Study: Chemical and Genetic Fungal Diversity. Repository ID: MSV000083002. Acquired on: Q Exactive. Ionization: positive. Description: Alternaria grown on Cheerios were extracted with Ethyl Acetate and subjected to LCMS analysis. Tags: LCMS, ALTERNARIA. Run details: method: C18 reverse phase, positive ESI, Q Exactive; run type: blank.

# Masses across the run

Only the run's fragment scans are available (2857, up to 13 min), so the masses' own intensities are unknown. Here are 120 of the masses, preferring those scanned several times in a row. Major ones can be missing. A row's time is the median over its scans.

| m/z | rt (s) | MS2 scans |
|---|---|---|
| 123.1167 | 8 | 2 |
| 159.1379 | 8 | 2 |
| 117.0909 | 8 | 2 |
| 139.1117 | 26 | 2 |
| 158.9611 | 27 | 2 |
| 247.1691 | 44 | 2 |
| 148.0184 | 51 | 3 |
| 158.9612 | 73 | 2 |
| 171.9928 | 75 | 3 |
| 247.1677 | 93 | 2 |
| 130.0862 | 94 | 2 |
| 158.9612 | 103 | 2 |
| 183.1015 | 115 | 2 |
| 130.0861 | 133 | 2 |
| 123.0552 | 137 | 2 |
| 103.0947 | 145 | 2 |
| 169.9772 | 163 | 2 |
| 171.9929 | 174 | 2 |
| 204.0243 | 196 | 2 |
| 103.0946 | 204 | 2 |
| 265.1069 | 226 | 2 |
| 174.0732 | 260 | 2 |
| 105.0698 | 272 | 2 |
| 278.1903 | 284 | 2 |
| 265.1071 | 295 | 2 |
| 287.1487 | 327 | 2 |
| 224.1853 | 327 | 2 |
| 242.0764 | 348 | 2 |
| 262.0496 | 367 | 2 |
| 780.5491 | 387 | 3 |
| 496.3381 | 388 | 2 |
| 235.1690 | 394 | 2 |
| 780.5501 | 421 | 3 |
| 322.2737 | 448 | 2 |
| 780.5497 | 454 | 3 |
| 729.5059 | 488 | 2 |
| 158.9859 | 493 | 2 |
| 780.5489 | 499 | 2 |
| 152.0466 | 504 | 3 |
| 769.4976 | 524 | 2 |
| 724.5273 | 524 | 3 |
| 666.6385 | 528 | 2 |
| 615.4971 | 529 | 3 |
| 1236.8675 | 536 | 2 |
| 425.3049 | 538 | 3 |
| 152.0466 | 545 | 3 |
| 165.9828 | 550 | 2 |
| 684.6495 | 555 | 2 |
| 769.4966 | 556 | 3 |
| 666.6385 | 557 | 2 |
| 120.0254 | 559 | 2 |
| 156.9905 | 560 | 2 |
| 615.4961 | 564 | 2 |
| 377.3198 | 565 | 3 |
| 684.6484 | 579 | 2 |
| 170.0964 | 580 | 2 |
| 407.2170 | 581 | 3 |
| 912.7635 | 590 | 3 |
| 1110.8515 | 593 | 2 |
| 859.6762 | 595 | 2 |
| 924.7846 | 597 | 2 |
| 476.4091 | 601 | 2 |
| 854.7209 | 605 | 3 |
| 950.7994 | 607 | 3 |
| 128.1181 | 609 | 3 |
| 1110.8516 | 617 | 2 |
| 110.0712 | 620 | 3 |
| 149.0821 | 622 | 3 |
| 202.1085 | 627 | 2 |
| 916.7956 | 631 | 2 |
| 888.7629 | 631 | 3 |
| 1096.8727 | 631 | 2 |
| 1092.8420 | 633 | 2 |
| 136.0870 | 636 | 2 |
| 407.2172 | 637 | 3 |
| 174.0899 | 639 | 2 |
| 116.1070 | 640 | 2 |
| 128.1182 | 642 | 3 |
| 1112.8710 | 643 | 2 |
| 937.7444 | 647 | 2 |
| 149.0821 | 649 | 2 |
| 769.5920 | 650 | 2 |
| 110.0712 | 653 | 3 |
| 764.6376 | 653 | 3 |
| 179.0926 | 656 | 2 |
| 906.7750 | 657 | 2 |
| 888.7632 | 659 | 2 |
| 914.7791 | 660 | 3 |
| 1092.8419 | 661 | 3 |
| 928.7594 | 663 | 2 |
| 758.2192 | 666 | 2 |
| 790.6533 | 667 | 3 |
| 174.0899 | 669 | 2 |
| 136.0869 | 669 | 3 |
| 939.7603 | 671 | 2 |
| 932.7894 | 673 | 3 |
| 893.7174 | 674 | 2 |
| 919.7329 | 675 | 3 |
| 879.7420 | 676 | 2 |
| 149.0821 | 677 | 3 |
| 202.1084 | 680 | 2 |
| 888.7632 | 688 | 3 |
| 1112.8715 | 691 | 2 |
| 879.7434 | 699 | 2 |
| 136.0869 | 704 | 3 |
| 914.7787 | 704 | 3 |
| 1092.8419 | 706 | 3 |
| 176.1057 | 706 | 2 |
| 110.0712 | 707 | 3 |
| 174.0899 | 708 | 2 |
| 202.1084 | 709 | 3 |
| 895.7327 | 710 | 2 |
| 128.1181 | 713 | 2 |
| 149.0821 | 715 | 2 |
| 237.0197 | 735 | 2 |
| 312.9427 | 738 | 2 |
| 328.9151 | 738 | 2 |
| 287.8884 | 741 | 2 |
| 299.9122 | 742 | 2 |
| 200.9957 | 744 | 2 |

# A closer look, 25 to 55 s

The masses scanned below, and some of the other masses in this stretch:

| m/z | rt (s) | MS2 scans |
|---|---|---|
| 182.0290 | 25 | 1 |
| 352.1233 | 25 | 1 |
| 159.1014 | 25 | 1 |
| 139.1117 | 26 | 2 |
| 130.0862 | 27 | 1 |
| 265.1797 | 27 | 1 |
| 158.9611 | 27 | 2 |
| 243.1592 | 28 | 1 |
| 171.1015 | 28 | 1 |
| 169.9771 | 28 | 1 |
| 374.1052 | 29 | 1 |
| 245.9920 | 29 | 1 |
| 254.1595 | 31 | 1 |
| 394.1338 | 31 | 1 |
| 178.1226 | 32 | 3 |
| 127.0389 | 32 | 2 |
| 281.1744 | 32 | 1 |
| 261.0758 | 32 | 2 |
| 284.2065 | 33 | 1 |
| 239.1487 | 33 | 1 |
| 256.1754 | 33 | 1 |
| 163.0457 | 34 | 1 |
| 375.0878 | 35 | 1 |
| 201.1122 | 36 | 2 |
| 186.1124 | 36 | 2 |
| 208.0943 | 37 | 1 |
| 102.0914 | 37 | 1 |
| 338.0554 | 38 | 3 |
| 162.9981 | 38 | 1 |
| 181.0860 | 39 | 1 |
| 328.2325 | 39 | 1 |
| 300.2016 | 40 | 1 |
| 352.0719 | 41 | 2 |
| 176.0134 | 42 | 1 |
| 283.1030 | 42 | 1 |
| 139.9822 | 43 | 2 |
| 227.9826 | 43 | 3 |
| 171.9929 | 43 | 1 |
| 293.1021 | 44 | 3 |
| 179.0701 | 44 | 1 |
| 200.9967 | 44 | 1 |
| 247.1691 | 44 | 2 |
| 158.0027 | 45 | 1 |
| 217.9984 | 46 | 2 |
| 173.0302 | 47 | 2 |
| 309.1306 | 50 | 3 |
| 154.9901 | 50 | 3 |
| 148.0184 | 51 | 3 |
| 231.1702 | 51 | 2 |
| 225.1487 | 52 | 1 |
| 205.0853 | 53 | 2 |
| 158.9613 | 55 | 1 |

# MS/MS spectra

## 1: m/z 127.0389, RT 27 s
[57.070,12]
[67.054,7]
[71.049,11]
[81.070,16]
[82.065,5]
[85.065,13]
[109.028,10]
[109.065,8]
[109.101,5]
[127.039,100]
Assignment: Ion formula C6H7O3+; adduct and structure open.

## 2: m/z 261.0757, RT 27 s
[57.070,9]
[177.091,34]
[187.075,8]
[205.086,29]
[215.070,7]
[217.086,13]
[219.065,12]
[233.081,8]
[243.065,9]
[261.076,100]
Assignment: Likely formula C14H12O5 ([M+H]+, ion C14H13O5+). (p = 0.72).
Peak formulas, by exact mass:
261.076 = C14H13O5+ precursor
243.065 = C14H11O4+ (loss of H2O)
233.081 = C13H13O4+ (loss of CO)
219.065 = C12H11O4+ (loss of C2H2O)
217.086 = C13H13O3+ (loss of CO2)
215.070 = C13H11O3+ (loss of CH2O2)
205.086 = C12H13O3+ (loss of C2O2)
187.075 = C12H11O2+ (loss of C2H2O3)
177.091 = C11H13O2+ (loss of C3O3)
Ranked candidates for C14H12O5 [M+H]+:
COc1cc(O)c2c(=O)oc3c(c2c1)C(=O)CC3C 0.06
1-deoxyrubralactone, COc1cc(O)c2c(=O)oc3c(c2c1)C(C)CC3=O 0.06
6-hydroxy-2,3,8-trimethyl-4-oxochromene-5,7-dicarbaldehyde, Cc1oc2c(C)c(C=O)c(O)c(C=O)c2c(=O)c1C 0.04
something else 0.84

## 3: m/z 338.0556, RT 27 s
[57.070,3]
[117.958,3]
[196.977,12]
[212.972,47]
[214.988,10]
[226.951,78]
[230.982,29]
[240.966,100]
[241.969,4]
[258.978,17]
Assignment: Reads as inorganic or metal-containing ion. (p = 0.80)

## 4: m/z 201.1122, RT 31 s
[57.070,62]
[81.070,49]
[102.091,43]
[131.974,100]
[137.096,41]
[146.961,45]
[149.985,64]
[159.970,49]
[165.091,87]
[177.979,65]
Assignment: Ion formula C10H17O4+; adduct and structure open. This scan alone may not settle the call.

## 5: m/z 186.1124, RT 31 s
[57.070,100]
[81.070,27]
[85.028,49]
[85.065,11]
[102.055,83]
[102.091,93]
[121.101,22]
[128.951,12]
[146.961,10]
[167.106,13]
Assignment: Likely formula C9H15NO3 ([M+H]+, ion C9H16NO3+). (p = 0.83).
Peak formulas, by exact mass:
102.091 = C5H12NO+ (loss of C4H4O2)
102.055 = C4H8NO2+ (loss of C5H8O)
85.065 = C5H9O+
85.028 = C4H5O2+
81.070 = C6H9+
57.070 = C4H9+
Ranked candidates for C9H15NO3 [M+H]+:
CC(=O)CC(=O)NC(=O)CC(C)C (in silico) 0.07
2-methyl-N-(3-oxobutanoyl)butanamide, CCC(C)C(=O)NC(=O)CC(C)=O 0.06
N-(3-oxobutanoyl)pentanamide, CCCCC(=O)NC(=O)CC(C)=O 0.04
something else 0.83

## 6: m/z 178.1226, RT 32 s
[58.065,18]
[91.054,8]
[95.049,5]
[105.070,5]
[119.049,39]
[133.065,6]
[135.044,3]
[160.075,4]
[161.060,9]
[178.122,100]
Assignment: Ion formula C11H16NO+; adduct and structure open. (p = 0.96).
Peak formulas, by exact mass:
178.122 = C11H16NO+ precursor
133.065 = C9H9O+ (loss of C2H7N)
119.049 = C8H7O+ (loss of C3H9N)
105.070 = C8H9+ (loss of C3H7NO)
95.049 = C6H7O+ (loss of C5H9N)
91.054 = C7H7+ (loss of C4H9NO)
58.065 = C3H8N+
Ranked candidates for C11H16NO [M]+:
(2-formylphenyl)methyl-trimethylazanium, C[N+](C)(C)Cc1ccccc1C=O 0.25
trimethyl(phenacyl)azanium, C[N+](C)(C)CC(=O)c1ccccc1 0.04
(3-formylphenyl)methyl-trimethylazanium, C[N+](C)(C)Cc1cccc(C=O)c1 0.03
something else 0.68

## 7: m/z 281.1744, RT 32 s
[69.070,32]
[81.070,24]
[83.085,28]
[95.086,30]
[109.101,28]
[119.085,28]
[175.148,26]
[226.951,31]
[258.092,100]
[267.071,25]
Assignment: Ion formula C16H25O4+; adduct and structure open. (p = 1.00).
Peak formulas, by exact mass:
175.148 = C13H19+
119.085 = C9H11+
109.101 = C8H13+
95.086 = C7H11+
83.085 = C6H11+
81.070 = C6H9+
69.070 = C5H9+

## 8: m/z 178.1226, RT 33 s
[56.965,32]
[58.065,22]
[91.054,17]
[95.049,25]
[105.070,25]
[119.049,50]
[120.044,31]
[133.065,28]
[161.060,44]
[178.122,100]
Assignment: Tentative composition C11H16NO+. (p = 0.86).
Peak formulas, by exact mass:
178.122 = C11H16NO+ precursor
133.065 = C9H9O+ (loss of C2H7N)
120.044 = C7H6NO+ (loss of C4H10)
119.049 = C8H7O+ (loss of C3H9N)
105.070 = C8H9+ (loss of C3H7NO)
95.049 = C6H7O+ (loss of C5H9N)
91.054 = C7H7+ (loss of C4H9NO)
58.065 = C3H8N+
Ranked candidates for C11H15NO [M+H]+:
NCC1c2occc2CCC12CC2 0.15
NCC1c2ccoc2CCC12CC2 0.13
3,3-dimethyl-2,4-dihydrochromen-4-amine, CC1(C)COc2ccccc2C1N 0.03
something else 0.69

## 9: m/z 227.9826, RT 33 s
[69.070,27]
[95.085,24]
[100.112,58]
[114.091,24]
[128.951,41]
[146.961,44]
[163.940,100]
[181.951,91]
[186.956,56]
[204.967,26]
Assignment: Reads as iron adduct ion (FeC6H8N2O4+). (p = 0.87)

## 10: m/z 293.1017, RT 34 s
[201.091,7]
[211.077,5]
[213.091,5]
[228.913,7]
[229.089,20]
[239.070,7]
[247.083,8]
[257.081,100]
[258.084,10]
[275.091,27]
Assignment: [M+H]+ of C15H16O6: Altenuene, COc1cc(O)c2c(c1)C1=CC(O)C(O)CC1(C)OC2=O. (p = 0.91).
Peak formulas, by exact mass:
275.091 = C15H15O5+ (loss of H2O)
257.081 = C15H13O4+ (loss of 2 H2O)
239.070 = C15H11O3+ (loss of 3 H2O)
213.091 = C14H13O2+ (loss of CH4O4)
201.091 = C13H13O2+ (loss of C2H4O4)
Ranked candidates for C15H16O6 [M+H]+:
Altenuene, COc1cc(O)c2c(c1)C1=CC(O)C(O)CC1(C)OC2=O 0.91
something else 0.09

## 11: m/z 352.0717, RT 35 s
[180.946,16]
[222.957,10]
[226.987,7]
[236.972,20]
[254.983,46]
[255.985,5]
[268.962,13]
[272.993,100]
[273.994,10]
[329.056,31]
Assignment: Reads as inorganic or metal-containing ion. (p = 0.80)

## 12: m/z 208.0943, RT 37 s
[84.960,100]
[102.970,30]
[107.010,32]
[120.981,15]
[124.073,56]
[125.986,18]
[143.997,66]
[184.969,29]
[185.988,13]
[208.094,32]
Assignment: Tentative composition C9H15NNaO3+. Another ion of the same compound would help confirm this. Some main peaks are unassigned, so the spectrum may be mixed.

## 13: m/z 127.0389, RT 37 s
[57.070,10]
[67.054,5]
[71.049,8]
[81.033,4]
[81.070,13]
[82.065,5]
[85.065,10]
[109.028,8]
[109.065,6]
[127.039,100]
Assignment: Mass differences fit H2O to 109.028, CH2O2 to 81.033. Low-mass fragments fit 109.028 C6H5O2+, 81.033 C5H5O+, 71.049 C4H7O+, 67.054 C5H7+.

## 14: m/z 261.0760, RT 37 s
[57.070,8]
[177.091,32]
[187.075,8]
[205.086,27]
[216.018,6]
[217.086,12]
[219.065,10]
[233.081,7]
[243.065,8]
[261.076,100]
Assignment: Likely formula C14H12O5 ([M+H]+, ion C14H13O5+). (p = 0.72).
Peak formulas, by exact mass:
261.076 = C14H13O5+ precursor
243.065 = C14H11O4+ (loss of H2O)
233.081 = C13H13O4+ (loss of CO)
219.065 = C12H11O4+ (loss of C2H2O)
217.086 = C13H13O3+ (loss of CO2)
205.086 = C12H13O3+ (loss of C2O2)
187.075 = C12H11O2+ (loss of C2H2O3)
177.091 = C11H13O2+ (loss of C3O3)
Ranked candidates for C14H12O5 [M+H]+:
COc1cc(O)c2c(=O)oc3c(c2c1)C(=O)CC3C 0.06
1-deoxyrubralactone, COc1cc(O)c2c(=O)oc3c(c2c1)C(C)CC3=O 0.06
6-hydroxy-2,3,8-trimethyl-4-oxochromene-5,7-dicarbaldehyde, Cc1oc2c(C)c(C=O)c(O)c(C=O)c2c(=O)c1C 0.04
something else 0.84

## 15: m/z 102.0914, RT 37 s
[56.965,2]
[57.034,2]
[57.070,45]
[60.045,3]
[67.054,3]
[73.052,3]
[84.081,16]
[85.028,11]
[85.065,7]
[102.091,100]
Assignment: Ion formula C5H12NO+; adduct and structure open. (p = 1.00).
Peak formulas, by exact mass:
102.091 = C5H12NO+ precursor
85.065 = C5H9O+ (loss of NH3)
84.081 = C5H10N+ (loss of H2O)
67.054 = C5H7+ (loss of H2O + NH3)
60.045 = C2H6NO+ (loss of C3H6)
57.070 = C4H9+ (loss of CH3NO)
57.034 = C3H5O+ (loss of C2H7N)

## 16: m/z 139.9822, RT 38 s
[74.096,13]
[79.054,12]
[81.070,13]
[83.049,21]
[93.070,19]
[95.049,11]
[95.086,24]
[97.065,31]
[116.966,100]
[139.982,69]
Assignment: No confident match or formula.

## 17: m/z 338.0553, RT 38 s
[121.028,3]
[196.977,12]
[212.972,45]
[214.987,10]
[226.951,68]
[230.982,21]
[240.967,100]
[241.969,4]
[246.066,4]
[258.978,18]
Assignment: Reads as inorganic or metal-containing ion. (p = 0.80)

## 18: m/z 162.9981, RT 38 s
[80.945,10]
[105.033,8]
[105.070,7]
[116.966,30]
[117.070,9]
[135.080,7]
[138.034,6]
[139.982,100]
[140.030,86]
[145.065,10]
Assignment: Reads as inorganic or metal-containing ion. This scan alone may not settle the call. (p = 0.78)

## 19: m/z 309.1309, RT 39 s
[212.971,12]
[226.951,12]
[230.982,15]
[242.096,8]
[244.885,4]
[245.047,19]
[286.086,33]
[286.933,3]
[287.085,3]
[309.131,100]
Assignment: Tentative composition C12H17N6O4+. This scan alone may not settle the call.

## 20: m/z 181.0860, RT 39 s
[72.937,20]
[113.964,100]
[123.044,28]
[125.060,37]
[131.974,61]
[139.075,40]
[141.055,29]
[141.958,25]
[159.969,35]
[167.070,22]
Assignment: Ion formula C10H13O3+; adduct and structure open. Some main peaks are unassigned, so the spectrum may be mixed.

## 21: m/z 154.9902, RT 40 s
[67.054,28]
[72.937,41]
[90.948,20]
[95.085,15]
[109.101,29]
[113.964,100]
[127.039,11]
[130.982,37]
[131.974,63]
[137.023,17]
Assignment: Reads as iron adduct ion (FeC4H7N2O+). (p = 0.94)

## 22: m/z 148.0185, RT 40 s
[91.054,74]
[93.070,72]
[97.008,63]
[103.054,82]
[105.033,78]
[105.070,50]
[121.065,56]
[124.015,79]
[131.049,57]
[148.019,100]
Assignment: Unassigned.

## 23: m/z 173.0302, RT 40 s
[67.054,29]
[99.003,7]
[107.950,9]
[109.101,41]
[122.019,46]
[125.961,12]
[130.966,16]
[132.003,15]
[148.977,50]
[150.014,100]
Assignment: No annotation.

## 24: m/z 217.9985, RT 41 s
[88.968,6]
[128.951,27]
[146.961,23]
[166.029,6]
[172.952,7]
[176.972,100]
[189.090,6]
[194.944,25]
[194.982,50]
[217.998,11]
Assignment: Reads as inorganic or metal-containing ion. (p = 0.80)

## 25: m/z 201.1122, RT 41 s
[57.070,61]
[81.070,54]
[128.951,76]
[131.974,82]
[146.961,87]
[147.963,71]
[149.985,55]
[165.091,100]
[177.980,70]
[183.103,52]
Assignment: Likely formula C10H16O4 ([M+H]+, ion C10H17O4+). Some main peaks are unassigned, so the spectrum may be mixed.

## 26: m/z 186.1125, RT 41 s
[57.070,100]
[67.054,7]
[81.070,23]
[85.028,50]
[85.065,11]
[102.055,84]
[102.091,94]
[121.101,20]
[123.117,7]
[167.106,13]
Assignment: Likely formula C9H15NO3 ([M+H]+, ion C9H16NO3+). (p = 0.83).
Peak formulas, by exact mass:
102.091 = C5H12NO+ (loss of C4H4O2)
102.055 = C4H8NO2+ (loss of C5H8O)
85.065 = C5H9O+
85.028 = C4H5O2+
81.070 = C6H9+
67.054 = C5H7+
57.070 = C4H9+
Ranked candidates for C9H15NO3 [M+H]+:
CC(=O)CC(=O)NC(=O)CC(C)C (in silico) 0.07
2-methyl-N-(3-oxobutanoyl)butanamide, CCC(C)C(=O)NC(=O)CC(C)=O 0.06
N-(3-oxobutanoyl)pentanamide, CCCCC(=O)NC(=O)CC(C)=O 0.04
something else 0.83

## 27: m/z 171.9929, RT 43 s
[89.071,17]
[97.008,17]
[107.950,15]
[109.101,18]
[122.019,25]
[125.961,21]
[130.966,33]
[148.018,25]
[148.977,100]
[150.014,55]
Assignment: Reads as inorganic or metal-containing ion. (p = 0.80)

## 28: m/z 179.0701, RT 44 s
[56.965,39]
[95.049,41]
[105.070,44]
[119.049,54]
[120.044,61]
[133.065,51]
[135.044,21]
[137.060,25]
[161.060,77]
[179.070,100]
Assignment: Likely formula C10H10O3 ([M+H]+, ion C10H11O3+). (p = 0.88).
Peak formulas, by exact mass:
179.070 = C10H11O3+ precursor
161.060 = C10H9O2+ (loss of H2O)
137.060 = C8H9O2+ (loss of C2H2O)
135.044 = C8H7O2+ (loss of C2H4O)
133.065 = C9H9O+ (loss of CH2O2)
119.049 = C8H7O+ (loss of C2H4O2)
105.070 = C8H9+ (loss of C2H2O3)
95.049 = C6H7O+ (loss of C4H4O2)

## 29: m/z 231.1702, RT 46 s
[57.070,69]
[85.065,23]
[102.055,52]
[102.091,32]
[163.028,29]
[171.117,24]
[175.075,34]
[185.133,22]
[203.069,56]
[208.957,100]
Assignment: Ion formula C11H23N2O3+; adduct and structure open. This scan alone may not settle the call.

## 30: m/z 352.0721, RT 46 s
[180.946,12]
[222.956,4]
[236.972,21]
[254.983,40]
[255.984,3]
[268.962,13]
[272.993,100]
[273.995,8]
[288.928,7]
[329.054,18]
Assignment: Reads as inorganic or metal-containing ion. (p = 0.80)

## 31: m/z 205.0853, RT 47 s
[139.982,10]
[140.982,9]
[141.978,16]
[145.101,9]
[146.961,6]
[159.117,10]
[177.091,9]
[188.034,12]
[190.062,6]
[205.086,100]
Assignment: Tentative composition C12H13O3+. This scan alone may not settle the call.

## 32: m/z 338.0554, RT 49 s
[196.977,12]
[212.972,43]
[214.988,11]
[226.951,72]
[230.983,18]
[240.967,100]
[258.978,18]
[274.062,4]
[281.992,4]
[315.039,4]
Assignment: Reads as inorganic or metal-containing ion. (p = 0.80)

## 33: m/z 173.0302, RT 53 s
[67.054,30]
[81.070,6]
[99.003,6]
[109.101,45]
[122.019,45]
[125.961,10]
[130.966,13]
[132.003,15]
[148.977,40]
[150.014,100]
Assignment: Not annotated.

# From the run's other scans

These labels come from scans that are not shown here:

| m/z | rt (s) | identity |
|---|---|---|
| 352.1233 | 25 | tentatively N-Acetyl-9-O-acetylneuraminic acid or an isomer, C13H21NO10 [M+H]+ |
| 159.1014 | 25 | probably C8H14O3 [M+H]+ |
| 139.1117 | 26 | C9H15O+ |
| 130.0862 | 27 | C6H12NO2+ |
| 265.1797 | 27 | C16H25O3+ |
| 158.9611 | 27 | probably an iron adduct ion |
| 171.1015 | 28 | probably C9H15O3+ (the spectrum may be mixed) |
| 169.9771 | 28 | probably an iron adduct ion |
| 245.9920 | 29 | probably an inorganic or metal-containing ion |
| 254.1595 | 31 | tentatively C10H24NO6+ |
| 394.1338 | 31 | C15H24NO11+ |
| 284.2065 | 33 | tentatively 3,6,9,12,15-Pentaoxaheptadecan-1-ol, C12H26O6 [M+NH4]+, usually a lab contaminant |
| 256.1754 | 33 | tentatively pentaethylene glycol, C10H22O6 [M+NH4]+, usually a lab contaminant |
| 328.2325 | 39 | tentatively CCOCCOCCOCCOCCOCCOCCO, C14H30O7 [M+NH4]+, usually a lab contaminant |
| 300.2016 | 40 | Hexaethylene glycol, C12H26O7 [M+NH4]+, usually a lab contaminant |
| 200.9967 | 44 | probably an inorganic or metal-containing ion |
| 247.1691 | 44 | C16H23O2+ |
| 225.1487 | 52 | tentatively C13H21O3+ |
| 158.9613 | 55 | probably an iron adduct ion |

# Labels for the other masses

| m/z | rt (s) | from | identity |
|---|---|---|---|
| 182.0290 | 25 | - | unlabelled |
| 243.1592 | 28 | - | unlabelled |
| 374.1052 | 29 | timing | probably [M+Na]+ of the molecule that gives 352.1233 (tentatively N-Acetyl-9-O-acetylneuraminic acid or an isomer) |
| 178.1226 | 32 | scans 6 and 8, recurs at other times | C11H16NO+ (perhaps background, or a peak's tail) |
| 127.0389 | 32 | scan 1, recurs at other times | probably C6H7O3+ (perhaps background, or a peak's tail) |
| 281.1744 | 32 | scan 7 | C16H25O4+ |
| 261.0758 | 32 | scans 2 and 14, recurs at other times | probably C14H12O5 [M+H]+ (perhaps background, or a peak's tail) |
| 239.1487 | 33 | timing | probably [M+H]+ of the molecule that gives 256.1754 (tentatively pentaethylene glycol), usually a lab contaminant |
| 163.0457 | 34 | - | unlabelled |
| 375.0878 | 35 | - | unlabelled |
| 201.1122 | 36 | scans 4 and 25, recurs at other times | probably C10H16O4 [M+H]+ (the spectrum may be mixed) (perhaps background, or a peak's tail) |
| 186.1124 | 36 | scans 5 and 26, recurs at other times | probably C9H15NO3 [M+H]+ (perhaps background, or a peak's tail) |
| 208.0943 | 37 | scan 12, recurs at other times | tentatively C9H15NNaO3+ (the spectrum may be mixed) (perhaps background, or a peak's tail) |
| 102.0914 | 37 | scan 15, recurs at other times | C5H12NO+ (perhaps background, or a peak's tail) |
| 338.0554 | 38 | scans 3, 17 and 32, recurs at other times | probably an inorganic or metal-containing ion (perhaps background, or a peak's tail) |
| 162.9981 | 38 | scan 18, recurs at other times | probably an inorganic or metal-containing ion (perhaps background, or a peak's tail) |
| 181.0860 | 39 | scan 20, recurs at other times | probably C10H13O3+ (the spectrum may be mixed) (perhaps background, or a peak's tail) |
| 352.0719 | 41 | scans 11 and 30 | probably an inorganic or metal-containing ion |
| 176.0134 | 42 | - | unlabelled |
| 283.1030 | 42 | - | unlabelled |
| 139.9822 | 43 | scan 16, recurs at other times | unlabelled (perhaps background, or a peak's tail) |
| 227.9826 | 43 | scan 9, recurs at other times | probably an iron adduct ion (perhaps background, or a peak's tail) |
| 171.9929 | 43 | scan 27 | probably an inorganic or metal-containing ion |
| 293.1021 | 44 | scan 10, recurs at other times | Altenuene, C15H16O6 [M+H]+ (perhaps background, or a peak's tail) |
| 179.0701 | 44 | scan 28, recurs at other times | probably C10H10O3 [M+H]+ (perhaps background, or a peak's tail) |
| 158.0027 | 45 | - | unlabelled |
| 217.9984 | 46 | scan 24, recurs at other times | probably an inorganic or metal-containing ion (perhaps background, or a peak's tail) |
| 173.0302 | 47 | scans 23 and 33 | unlabelled |
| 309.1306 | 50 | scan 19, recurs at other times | tentatively C12H17N6O4+ (perhaps background, or a peak's tail) |
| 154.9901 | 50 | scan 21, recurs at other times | probably an iron adduct ion (perhaps background, or a peak's tail) |
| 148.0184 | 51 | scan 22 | unlabelled |
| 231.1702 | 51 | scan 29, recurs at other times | probably C11H23N2O3+ (perhaps background, or a peak's tail) |
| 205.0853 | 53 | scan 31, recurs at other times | tentatively C12H13O3+ (perhaps background, or a peak's tail) |

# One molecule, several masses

- At 25 s, 2 masses probably come from one molecule, tentatively N-Acetyl-9-O-acetylneuraminic acid or an isomer (C13H21NO10): 352.1233 [M+H]+ and 374.1052 [M+Na]+.
- At 33 s, 2 masses probably come from one molecule, tentatively pentaethylene glycol (C10H22O6), usually a lab contaminant: 256.1754 [M+NH4]+ and 239.1487 [M+H]+.